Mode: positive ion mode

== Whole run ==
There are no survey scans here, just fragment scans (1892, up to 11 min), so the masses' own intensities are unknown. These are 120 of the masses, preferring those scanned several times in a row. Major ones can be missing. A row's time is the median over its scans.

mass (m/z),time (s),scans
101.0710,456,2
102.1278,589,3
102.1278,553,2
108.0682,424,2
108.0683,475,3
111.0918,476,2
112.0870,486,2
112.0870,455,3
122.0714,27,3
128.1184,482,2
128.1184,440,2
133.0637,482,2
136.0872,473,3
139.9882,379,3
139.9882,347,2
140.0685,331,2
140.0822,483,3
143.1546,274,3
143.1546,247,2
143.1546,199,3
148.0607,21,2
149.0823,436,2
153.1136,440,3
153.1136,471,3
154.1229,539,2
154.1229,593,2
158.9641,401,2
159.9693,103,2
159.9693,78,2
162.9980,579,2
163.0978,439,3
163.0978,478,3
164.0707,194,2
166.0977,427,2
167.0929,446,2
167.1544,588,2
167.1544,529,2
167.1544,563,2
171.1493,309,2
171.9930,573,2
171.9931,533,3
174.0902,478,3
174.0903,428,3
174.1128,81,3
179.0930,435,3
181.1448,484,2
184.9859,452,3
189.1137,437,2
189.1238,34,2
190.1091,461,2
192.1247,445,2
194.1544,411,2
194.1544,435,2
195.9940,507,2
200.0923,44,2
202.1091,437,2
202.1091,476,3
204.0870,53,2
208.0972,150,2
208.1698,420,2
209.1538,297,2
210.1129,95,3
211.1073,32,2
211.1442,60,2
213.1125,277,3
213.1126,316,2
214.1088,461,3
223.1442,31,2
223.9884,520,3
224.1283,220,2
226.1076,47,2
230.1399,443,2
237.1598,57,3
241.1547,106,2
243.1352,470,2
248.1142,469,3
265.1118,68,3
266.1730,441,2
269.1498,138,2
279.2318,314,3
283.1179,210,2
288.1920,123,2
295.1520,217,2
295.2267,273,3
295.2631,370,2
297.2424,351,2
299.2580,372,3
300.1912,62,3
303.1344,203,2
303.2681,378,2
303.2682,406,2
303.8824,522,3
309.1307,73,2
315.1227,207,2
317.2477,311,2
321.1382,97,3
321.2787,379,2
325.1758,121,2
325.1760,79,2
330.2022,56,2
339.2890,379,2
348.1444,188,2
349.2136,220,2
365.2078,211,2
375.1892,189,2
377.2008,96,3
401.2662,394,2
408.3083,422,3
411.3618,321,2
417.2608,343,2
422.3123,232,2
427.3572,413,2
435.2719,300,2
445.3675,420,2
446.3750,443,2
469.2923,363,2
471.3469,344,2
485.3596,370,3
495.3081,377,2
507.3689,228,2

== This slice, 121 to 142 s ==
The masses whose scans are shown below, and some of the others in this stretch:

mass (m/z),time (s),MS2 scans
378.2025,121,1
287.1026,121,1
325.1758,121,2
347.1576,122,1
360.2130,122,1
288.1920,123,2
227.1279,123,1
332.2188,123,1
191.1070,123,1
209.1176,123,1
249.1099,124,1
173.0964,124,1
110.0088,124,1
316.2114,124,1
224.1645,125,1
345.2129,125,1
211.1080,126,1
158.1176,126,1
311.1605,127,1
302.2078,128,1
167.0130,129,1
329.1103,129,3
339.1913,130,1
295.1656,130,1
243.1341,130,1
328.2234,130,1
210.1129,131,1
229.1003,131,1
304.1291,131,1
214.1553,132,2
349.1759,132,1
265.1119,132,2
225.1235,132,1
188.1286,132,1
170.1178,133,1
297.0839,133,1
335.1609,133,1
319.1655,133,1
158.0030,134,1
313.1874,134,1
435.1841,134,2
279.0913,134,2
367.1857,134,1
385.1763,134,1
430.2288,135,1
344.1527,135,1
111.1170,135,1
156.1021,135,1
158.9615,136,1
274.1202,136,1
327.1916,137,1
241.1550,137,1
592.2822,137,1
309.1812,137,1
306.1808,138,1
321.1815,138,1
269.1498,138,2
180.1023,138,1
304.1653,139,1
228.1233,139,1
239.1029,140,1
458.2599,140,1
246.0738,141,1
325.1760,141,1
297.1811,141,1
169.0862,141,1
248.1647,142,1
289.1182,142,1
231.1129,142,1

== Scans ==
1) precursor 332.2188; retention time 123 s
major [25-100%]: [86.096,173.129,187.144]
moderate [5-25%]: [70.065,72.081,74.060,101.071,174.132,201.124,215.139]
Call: Ion C15H30N3O5+, likely [M+H]+ of C15H29N3O5; structure open.
Candidates for C15H29N3O5 [M+H]+, with the chance of each:
Thr-Val-Leu, CC(C)CC(NC(=O)C(NC(=O)C(N)C(C)O)C(C)C)C(=O)O (0.20)
Thr-Val-Ile, CCC(C)C(NC(=O)C(NC(=O)C(N)C(C)O)C(C)C)C(=O)O (0.14)
not listed (0.66)

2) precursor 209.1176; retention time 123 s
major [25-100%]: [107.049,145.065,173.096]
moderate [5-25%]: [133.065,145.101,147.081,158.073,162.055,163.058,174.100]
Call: Peaks explained: 173.096 C12H13O+, 145.065 C10H9O+, 133.065 C9H9O+, 107.049 C7H7O+. Ion C12H17O3+, likely [M+H]+ of C12H16O3; structure open.

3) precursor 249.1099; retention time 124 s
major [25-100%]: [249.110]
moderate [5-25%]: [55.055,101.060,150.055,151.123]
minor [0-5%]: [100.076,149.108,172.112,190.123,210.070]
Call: Fragments with one fitting formula: 172.112 C12H14N+, 101.060 C5H9O2+, 100.076 C5H10NO+, 55.055 C4H7+.

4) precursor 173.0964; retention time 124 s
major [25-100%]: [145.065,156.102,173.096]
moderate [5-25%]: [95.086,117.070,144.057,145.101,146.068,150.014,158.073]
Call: Appears at about the same time as scan 2, and the two masses fit one molecule, C12H16O3, as [M+H]+ there and [M+H-2H2O]+ here. So this ion is probably C12H13O+.

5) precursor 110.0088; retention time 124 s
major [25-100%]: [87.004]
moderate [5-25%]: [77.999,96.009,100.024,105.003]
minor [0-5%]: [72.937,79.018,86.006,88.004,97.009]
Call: Likely magnesium adduct ion: MgC3H4NO2+.

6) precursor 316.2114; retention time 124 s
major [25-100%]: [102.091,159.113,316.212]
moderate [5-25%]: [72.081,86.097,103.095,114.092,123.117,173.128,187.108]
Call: Ion C16H30NO5+, likely [M+H]+ of C16H29NO5; structure open. A better scan would help confirm this.
Candidates for C16H29NO5 [M+H]+, with the chance of each:
COC(=O)CCC(=O)OCCN1C(C)(C)CC(O)CC1(C)C (0.09)
CC1(C)CC(OC(=O)CCCC(=O)O)CC(C)(C)N1CCO (in silico) (0.03)
not listed (0.88)

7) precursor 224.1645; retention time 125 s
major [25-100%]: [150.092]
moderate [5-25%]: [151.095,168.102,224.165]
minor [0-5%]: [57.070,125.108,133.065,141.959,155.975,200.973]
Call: Tentatively 4-[2-(tert-butylamino)-1-hydroxyethyl]-2-methylphenol, Cc1cc(C(O)CNC(C)(C)C)ccc1O or a related isomer (C13H21NO2, [M+H]+).
Candidates for C13H21NO2 [M+H]+, with the chance of each:
4-[2-(tert-butylamino)-1-hydroxyethyl]-2-methylphenol, Cc1cc(C(O)CNC(C)(C)C)ccc1O (0.44)
not listed (0.56)

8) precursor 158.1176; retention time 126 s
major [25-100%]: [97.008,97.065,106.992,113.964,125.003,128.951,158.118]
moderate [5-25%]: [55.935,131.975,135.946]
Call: The ion is C8H16NO2+. Much of the strong signal is not assigned to this ion.

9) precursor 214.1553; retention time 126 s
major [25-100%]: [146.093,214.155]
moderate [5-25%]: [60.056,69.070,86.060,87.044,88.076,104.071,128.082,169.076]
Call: Peaks explained: 146.093 C5H12N3O2+, 87.044 C4H7O2+, 69.070 C5H9+. Ion C10H20N3O2+, likely [M+H]+ of C10H19N3O2; structure open.
Candidates for C10H19N3O2 [M+H]+, with the chance of each:
CC(C)=CCNC(N)=NCCCC(=O)O (0.21)
N-(3-carboxypropyl)-N-(3-methyl-2-butenyl) guanidine, CC(C)=CCN(CCCC(=O)O)C(=N)N (0.10)
CC(C)=CCOC(=O)CCCN=C(N)N (in silico) (0.06)
not listed (0.63)

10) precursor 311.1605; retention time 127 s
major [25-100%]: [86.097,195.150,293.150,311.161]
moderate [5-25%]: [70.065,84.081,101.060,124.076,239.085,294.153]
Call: Tentative composition C15H23N2O5+.

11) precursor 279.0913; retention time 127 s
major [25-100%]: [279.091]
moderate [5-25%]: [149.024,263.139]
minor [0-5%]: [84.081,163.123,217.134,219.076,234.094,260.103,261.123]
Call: Fragments with one fitting formula: 163.123 C10H15N2+, 84.081 C5H10N+. Often a marker: 84.081 (lysine or pipecolate immonium); isomers are possible.

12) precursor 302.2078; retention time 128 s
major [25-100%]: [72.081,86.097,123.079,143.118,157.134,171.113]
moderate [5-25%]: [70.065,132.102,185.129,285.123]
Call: Ion C14H28N3O4+, likely [M+H]+ of C14H27N3O4; structure open.
Candidates for C14H27N3O4 [M+H]+, with the chance of each:
Ala-Val-Ile, CCC(C)C(NC(=O)C(NC(=O)C(C)N)C(C)C)C(=O)O (0.17)
Ala-Val-Leu, CC(C)CC(NC(=O)C(NC(=O)C(C)N)C(C)C)C(=O)O (0.12)
not listed (0.71)

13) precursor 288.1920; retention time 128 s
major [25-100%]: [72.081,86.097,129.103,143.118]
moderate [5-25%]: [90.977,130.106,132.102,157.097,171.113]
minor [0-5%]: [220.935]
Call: Ion C13H26N3O4+, likely [M+H]+ of C13H25N3O4; structure open. Class: Carboxylic acids and derivatives.
Candidates for C13H25N3O4 [M+H]+, with the chance of each:
Gly-Val-Leu, CC(C)CC(NC(=O)C(NC(=O)CN)C(C)C)C(=O)O (0.32)
Gly-Val-Ile, CCC(C)C(NC(=O)C(NC(=O)CN)C(C)C)C(=O)O (0.07)
not listed (0.61)

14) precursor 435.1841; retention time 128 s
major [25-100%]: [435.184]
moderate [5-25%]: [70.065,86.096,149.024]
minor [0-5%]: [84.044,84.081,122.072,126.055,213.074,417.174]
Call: Precursor loses H2O to 417.174. Fragments with one fitting formula: 126.055 C6H8NO2+, 122.072 C6H8N3+, 86.096 C5H12N+, 84.081 C5H10N+, 70.065 C4H8N+. Often a marker: 86.096 (leucine or isoleucine immonium), 84.081 (lysine or pipecolate immonium), 70.065 (proline immonium); isomers are possible.

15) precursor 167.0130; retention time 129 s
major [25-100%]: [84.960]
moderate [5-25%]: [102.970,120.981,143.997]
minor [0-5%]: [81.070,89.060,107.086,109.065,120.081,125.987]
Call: Reads as inorganic or metal-containing ion.

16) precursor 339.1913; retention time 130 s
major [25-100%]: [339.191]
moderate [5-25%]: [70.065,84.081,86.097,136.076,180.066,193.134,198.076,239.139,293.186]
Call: Ion C17H27N2O5+, likely [M+H]+ of C17H26N2O5; structure open.

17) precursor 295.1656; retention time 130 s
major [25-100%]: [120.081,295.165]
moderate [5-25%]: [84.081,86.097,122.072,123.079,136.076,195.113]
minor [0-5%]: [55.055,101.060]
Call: The ion is C15H23N2O4+.

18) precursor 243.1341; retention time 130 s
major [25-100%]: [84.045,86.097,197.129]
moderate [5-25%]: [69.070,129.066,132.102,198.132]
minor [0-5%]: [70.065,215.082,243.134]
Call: Peaks explained: 197.129 C10H17N2O2+, 132.102 C6H14NO2+, 86.097 C5H12N+, 84.045 C4H6NO+. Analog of Pyroglutamylvaline (CC(C)C(NC(=O)C1CCC(=O)N1)C(=O)O); mass difference +14.0157, +CH2. Likely C11H18N2O4, observed as [M+H]+. Suggests one more CH2 (methylated form or homolog). The scaffold is a hypothesis.

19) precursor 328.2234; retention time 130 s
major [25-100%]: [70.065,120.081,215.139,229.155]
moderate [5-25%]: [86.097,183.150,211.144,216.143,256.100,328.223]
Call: Ion C16H30N3O4+, likely [M+H]+ of C16H29N3O4; structure open.
Candidates for C16H29N3O4 [M+H]+, with the chance of each:
Ile-Val-Pro, CCC(C)C(N)C(=O)NC(C(=O)N1CCCC1C(=O)O)C(C)C (0.09)
Ile-Pro-Val, CCC(C)C(N)C(=O)N1CCCC1C(=O)NC(C(=O)O)C(C)C (0.07)
Val-Ile-Pro, CCC(C)C(NC(=O)C(N)C(C)C)C(=O)N1CCCC1C(=O)O (0.03)
not listed (0.81)

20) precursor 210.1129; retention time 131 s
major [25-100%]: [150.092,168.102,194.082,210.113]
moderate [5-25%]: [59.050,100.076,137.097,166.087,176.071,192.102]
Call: Assigned ions: 194.082 C10H12NO3+, 192.102 C11H14NO2+, 176.071 C10H10NO2+, 168.102 C9H14NO2+, 150.092 C9H12NO+, 59.050 C3H7O+. The ion is C11H16NO3+.

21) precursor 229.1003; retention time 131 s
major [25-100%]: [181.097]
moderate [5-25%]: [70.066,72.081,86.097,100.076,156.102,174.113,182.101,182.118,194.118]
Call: Ion C10H17N2O2S+, likely [M+H]+ of C10H16N2O2S; structure open. A better scan would help confirm this.
Candidates for C10H16N2O2S [M+H]+, with the chance of each:
cyclo(methionylpropyl), CSCCC1NC(=O)C2CCCN2C1=O (0.36)
not listed (0.64)

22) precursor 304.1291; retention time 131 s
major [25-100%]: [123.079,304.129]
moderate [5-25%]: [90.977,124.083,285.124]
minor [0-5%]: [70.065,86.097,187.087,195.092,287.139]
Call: Ion C15H18N3O4+, likely [M+H]+ of C15H17N3O4; structure open.
Candidates for C15H17N3O4 [M+H]+, with the chance of each:
COc1cc(C=O)cc(OC)c1OCc1cnc(C)nc1N (in silico) (0.16)
not listed (0.84)

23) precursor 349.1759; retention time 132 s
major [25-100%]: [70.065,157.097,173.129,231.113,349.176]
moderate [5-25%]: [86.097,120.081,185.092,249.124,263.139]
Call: Fragment formulas: 263.139 C14H19N2O3+, 231.113 C13H15N2O2+, 173.129 C8H17N2O2+, 157.097 C7H13N2O2+, 86.097 C5H12N+, 70.065 C4H8N+. Tentative composition C18H25N2O5+.

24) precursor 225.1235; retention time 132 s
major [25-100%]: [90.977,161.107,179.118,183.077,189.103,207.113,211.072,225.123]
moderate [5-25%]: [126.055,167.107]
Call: Assigned ions: 207.113 C11H15N2O2+, 189.103 C11H13N2O+, 183.077 C8H11N2O3+, 179.118 C10H15N2O+, 161.107 C10H13N2+, 126.055 C6H8NO2+. Ion C11H17N2O3+, likely [M+H]+ of C11H16N2O3; structure open.

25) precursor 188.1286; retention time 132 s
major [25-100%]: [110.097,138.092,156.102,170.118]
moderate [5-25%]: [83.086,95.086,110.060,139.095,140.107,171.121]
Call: Ion C9H18NO3+, likely [M+H]+ of C9H17NO3; structure open.

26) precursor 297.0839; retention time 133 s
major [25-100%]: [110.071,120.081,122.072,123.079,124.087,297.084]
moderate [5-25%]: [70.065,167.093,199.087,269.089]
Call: Likely Cc1ncc(Cn2c(C)c(CCO)sc2=S)c(N)n1 (C12H16N4OS2, [M+H]+). A better scan would help confirm this.
Candidates for C12H16N4OS2 [M+H]+, with the chance of each:
Cc1ncc(Cn2c(C)c(CCO)sc2=S)c(N)n1 (0.70)
not listed (0.30)

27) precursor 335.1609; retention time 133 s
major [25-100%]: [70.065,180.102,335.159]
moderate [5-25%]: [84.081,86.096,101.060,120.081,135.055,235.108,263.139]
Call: Ranked ion formulas (unconfirmed): C17H23N2O5+ 0.72. Top candidate: [M+H]+ of C17H22N2O5. Fragments with one fitting formula: 120.081 C8H10N+, 101.060 C5H9O2+, 86.096 C5H12N+, 84.081 C5H10N+, 70.065 C4H8N+. Often a marker: 70.065 (proline immonium); isomers are possible.

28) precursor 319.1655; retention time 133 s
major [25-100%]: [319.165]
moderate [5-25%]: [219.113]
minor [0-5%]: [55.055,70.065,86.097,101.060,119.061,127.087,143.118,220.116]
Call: Fragment formulas: 219.113 C12H15N2O2+, 119.061 C7H7N2+, 101.060 C5H9O2+, 86.097 C5H12N+. Tentative composition C17H23N2O4+.
Candidates for C17H23N2O4 [M]+, with the chance of each:
O=C(O)CCCCn1c[n+](CCCCC(=O)O)c2ccccc21 (in silico) (0.15)
not listed (0.85)

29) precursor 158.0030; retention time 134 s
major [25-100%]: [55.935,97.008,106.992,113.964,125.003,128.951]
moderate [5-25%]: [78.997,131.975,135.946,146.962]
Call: Likely iron adduct ion: FeC5H10O2+. A better scan would help confirm this.

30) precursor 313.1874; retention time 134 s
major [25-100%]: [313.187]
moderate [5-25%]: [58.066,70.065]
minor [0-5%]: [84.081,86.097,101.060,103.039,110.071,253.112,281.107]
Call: Ranked ion formulas (unconfirmed): C14H25N4O4+ 0.30. Fragments with one fitting formula: 110.071 C5H8N3+, 101.060 C5H9O2+, 86.097 C5H12N+, 70.065 C4H8N+, 58.066 C3H8N+. Often a marker: 110.071 (histidine immonium), 86.097 (leucine or isoleucine immonium), 70.065 (proline immonium); isomers are possible.

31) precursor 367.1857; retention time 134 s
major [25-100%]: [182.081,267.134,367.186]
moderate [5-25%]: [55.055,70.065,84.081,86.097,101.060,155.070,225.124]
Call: Tentative composition C18H27N2O6+. Another ion of the same compound would help confirm this.

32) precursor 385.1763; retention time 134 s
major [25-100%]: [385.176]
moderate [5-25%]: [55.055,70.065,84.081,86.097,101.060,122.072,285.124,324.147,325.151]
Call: Ion C21H25N2O5+, likely [M+H]+ of C21H24N2O5; structure open. A better scan would help confirm this.
Candidates for C21H21NO5 [M+NH4]+, with the chance of each:
(4-oxo-3-phenoxychromen-7-yl) 2-amino-3-methylpentanoate, CCC(C)C(N)C(=O)Oc1ccc2c(=O)c(Oc3ccccc3)coc2c1 (0.11)
not listed (0.89)

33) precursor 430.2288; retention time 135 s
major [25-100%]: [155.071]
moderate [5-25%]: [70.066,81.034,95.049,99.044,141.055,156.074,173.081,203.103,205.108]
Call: Ion C17H36NO11+, likely [M+NH4]+ of C17H32O11; structure open. Class: Organooxygen compounds.

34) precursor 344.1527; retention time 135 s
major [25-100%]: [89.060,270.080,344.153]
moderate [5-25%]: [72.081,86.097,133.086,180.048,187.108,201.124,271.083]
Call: Tentative composition C19H23ClN3O+. Another ion of the same compound would help confirm this.

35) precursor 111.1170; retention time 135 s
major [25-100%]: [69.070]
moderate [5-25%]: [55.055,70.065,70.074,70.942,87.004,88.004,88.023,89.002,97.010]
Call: The ion is C8H15+.

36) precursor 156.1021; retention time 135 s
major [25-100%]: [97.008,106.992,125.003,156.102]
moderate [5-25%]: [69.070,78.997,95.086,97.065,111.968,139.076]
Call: Fragments: 139.076 C8H11O2+, 97.065 C6H9O+, 95.086 C7H11+, 69.070 C5H9+. The ion is C8H14NO2+. Much of the strong signal is not assigned to this ion.

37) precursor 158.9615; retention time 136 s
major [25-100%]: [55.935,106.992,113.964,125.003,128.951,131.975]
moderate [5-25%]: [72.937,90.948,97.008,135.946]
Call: Reads as salt cluster ion.

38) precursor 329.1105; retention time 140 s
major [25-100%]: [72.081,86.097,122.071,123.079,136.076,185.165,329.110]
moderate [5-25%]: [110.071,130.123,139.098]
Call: Fragments with one fitting formula: 139.098 C6H11N4+, 136.076 C8H10NO+, 122.071 C6H8N3+, 86.097 C5H12N+, 72.081 C4H10N+. Often a marker: 136.076 (tyrosine immonium), 86.097 (leucine or isoleucine immonium); isomers are possible.

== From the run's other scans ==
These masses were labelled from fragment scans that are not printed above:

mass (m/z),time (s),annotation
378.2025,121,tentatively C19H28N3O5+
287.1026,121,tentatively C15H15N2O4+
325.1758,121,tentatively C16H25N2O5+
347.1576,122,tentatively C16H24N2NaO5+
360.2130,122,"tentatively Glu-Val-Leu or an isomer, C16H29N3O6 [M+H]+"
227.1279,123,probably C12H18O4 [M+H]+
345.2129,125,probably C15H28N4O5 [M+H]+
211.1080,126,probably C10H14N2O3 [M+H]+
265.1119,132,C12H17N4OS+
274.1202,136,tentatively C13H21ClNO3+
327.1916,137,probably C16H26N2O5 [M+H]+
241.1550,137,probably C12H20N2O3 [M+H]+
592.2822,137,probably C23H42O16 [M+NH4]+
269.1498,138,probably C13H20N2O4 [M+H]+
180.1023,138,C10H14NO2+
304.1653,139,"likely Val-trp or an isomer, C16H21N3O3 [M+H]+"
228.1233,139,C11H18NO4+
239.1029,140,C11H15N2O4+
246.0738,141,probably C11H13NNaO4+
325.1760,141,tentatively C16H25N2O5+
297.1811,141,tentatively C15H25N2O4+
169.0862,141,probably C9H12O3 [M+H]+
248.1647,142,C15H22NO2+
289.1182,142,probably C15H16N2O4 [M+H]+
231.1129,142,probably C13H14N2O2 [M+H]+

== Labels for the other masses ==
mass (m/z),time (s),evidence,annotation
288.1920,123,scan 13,probably C13H25N3O4 [M+H]+
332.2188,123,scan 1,probably C15H29N3O5 [M+H]+
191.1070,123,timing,probably [M+H-2H2O]+ of the molecule that gives 227.1279 (C12H18O4)
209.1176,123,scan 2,probably C12H16O3 [M+H]+
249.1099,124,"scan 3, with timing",probably [M+Na]+ of the molecule that gives 227.1279 (C12H18O4)
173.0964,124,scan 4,probably C12H13O+
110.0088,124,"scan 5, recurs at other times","probably a magnesium adduct ion (perhaps background, or a peak's tail)"
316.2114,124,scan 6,probably C16H29NO5 [M+H]+
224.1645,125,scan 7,"tentatively 4-[2-(tert-butylamino)-1-hydroxyethyl]-2-methylphenol or an isomer, C13H21NO2 [M+H]+"
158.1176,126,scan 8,probably C8H16NO2+ (the spectrum may be mixed)
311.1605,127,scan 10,tentatively C15H23N2O5+
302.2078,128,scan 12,probably C14H27N3O4 [M+H]+
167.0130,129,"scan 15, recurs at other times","probably an inorganic or metal-containing ion (perhaps background, or a peak's tail)"
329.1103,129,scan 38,unknown
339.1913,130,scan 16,probably C17H26N2O5 [M+H]+
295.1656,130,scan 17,C15H23N2O4+
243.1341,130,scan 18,probably C11H18N2O4 [M+H]+
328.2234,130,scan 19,probably C16H29N3O4 [M+H]+
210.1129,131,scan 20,C11H16NO3+
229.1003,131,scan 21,probably C10H16N2O2S [M+H]+
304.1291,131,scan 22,probably C15H17N3O4 [M+H]+
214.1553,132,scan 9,probably C10H19N3O2 [M+H]+
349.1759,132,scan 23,tentatively C18H25N2O5+
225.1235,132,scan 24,probably C11H16N2O3 [M+H]+
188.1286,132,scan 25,probably C9H17NO3 [M+H]+
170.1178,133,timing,probably [M+H-H2O]+ of the molecule that gives 188.1286 (C9H17NO3)
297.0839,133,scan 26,"likely Cc1ncc(Cn2c(C)c(CCO)sc2=S)c(N)n1, C12H16N4OS2 [M+H]+"
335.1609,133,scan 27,unknown
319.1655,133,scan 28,tentatively C17H23N2O4+
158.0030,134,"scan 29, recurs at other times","probably an iron adduct ion (perhaps background, or a peak's tail)"
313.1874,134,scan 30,unknown
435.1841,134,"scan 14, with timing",probably [M+Na]+ of the molecule that gives 430.2288 (C17H32O11)
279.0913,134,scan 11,unknown
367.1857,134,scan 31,tentatively C18H27N2O6+
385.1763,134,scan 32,probably C21H24N2O5 [M+H]+
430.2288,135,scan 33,probably C17H32O11 [M+NH4]+
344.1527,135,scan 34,tentatively C19H23ClN3O+
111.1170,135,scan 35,C8H15+
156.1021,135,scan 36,probably C8H14NO2+ (the spectrum may be mixed)
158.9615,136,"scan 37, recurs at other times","probably a salt cluster ion (perhaps background, or a peak's tail)"
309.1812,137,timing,probably [M+H-H2O]+ of the molecule that gives 327.1916 (C16H26N2O5)
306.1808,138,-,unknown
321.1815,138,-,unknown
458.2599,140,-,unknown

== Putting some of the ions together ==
- At 123 s, 3 masses probably come from one molecule, C12H18O4: 227.1279 [M+H]+, 249.1099 [M+Na]+ and 191.1070 [M+H-2H2O]+.
- At 132 s, 2 masses probably come from one molecule, C9H17NO3: 188.1286 [M+H]+ and 170.1178 [M+H-H2O]+.
- At 135 s, 2 masses probably come from one molecule, C17H32O11: 430.2288 [M+NH4]+ and 435.1841 [M+Na]+.
- At 137 s, 2 masses probably come from one molecule, C16H26N2O5: 327.1916 [M+H]+ and 309.1812 [M+H-H2O]+.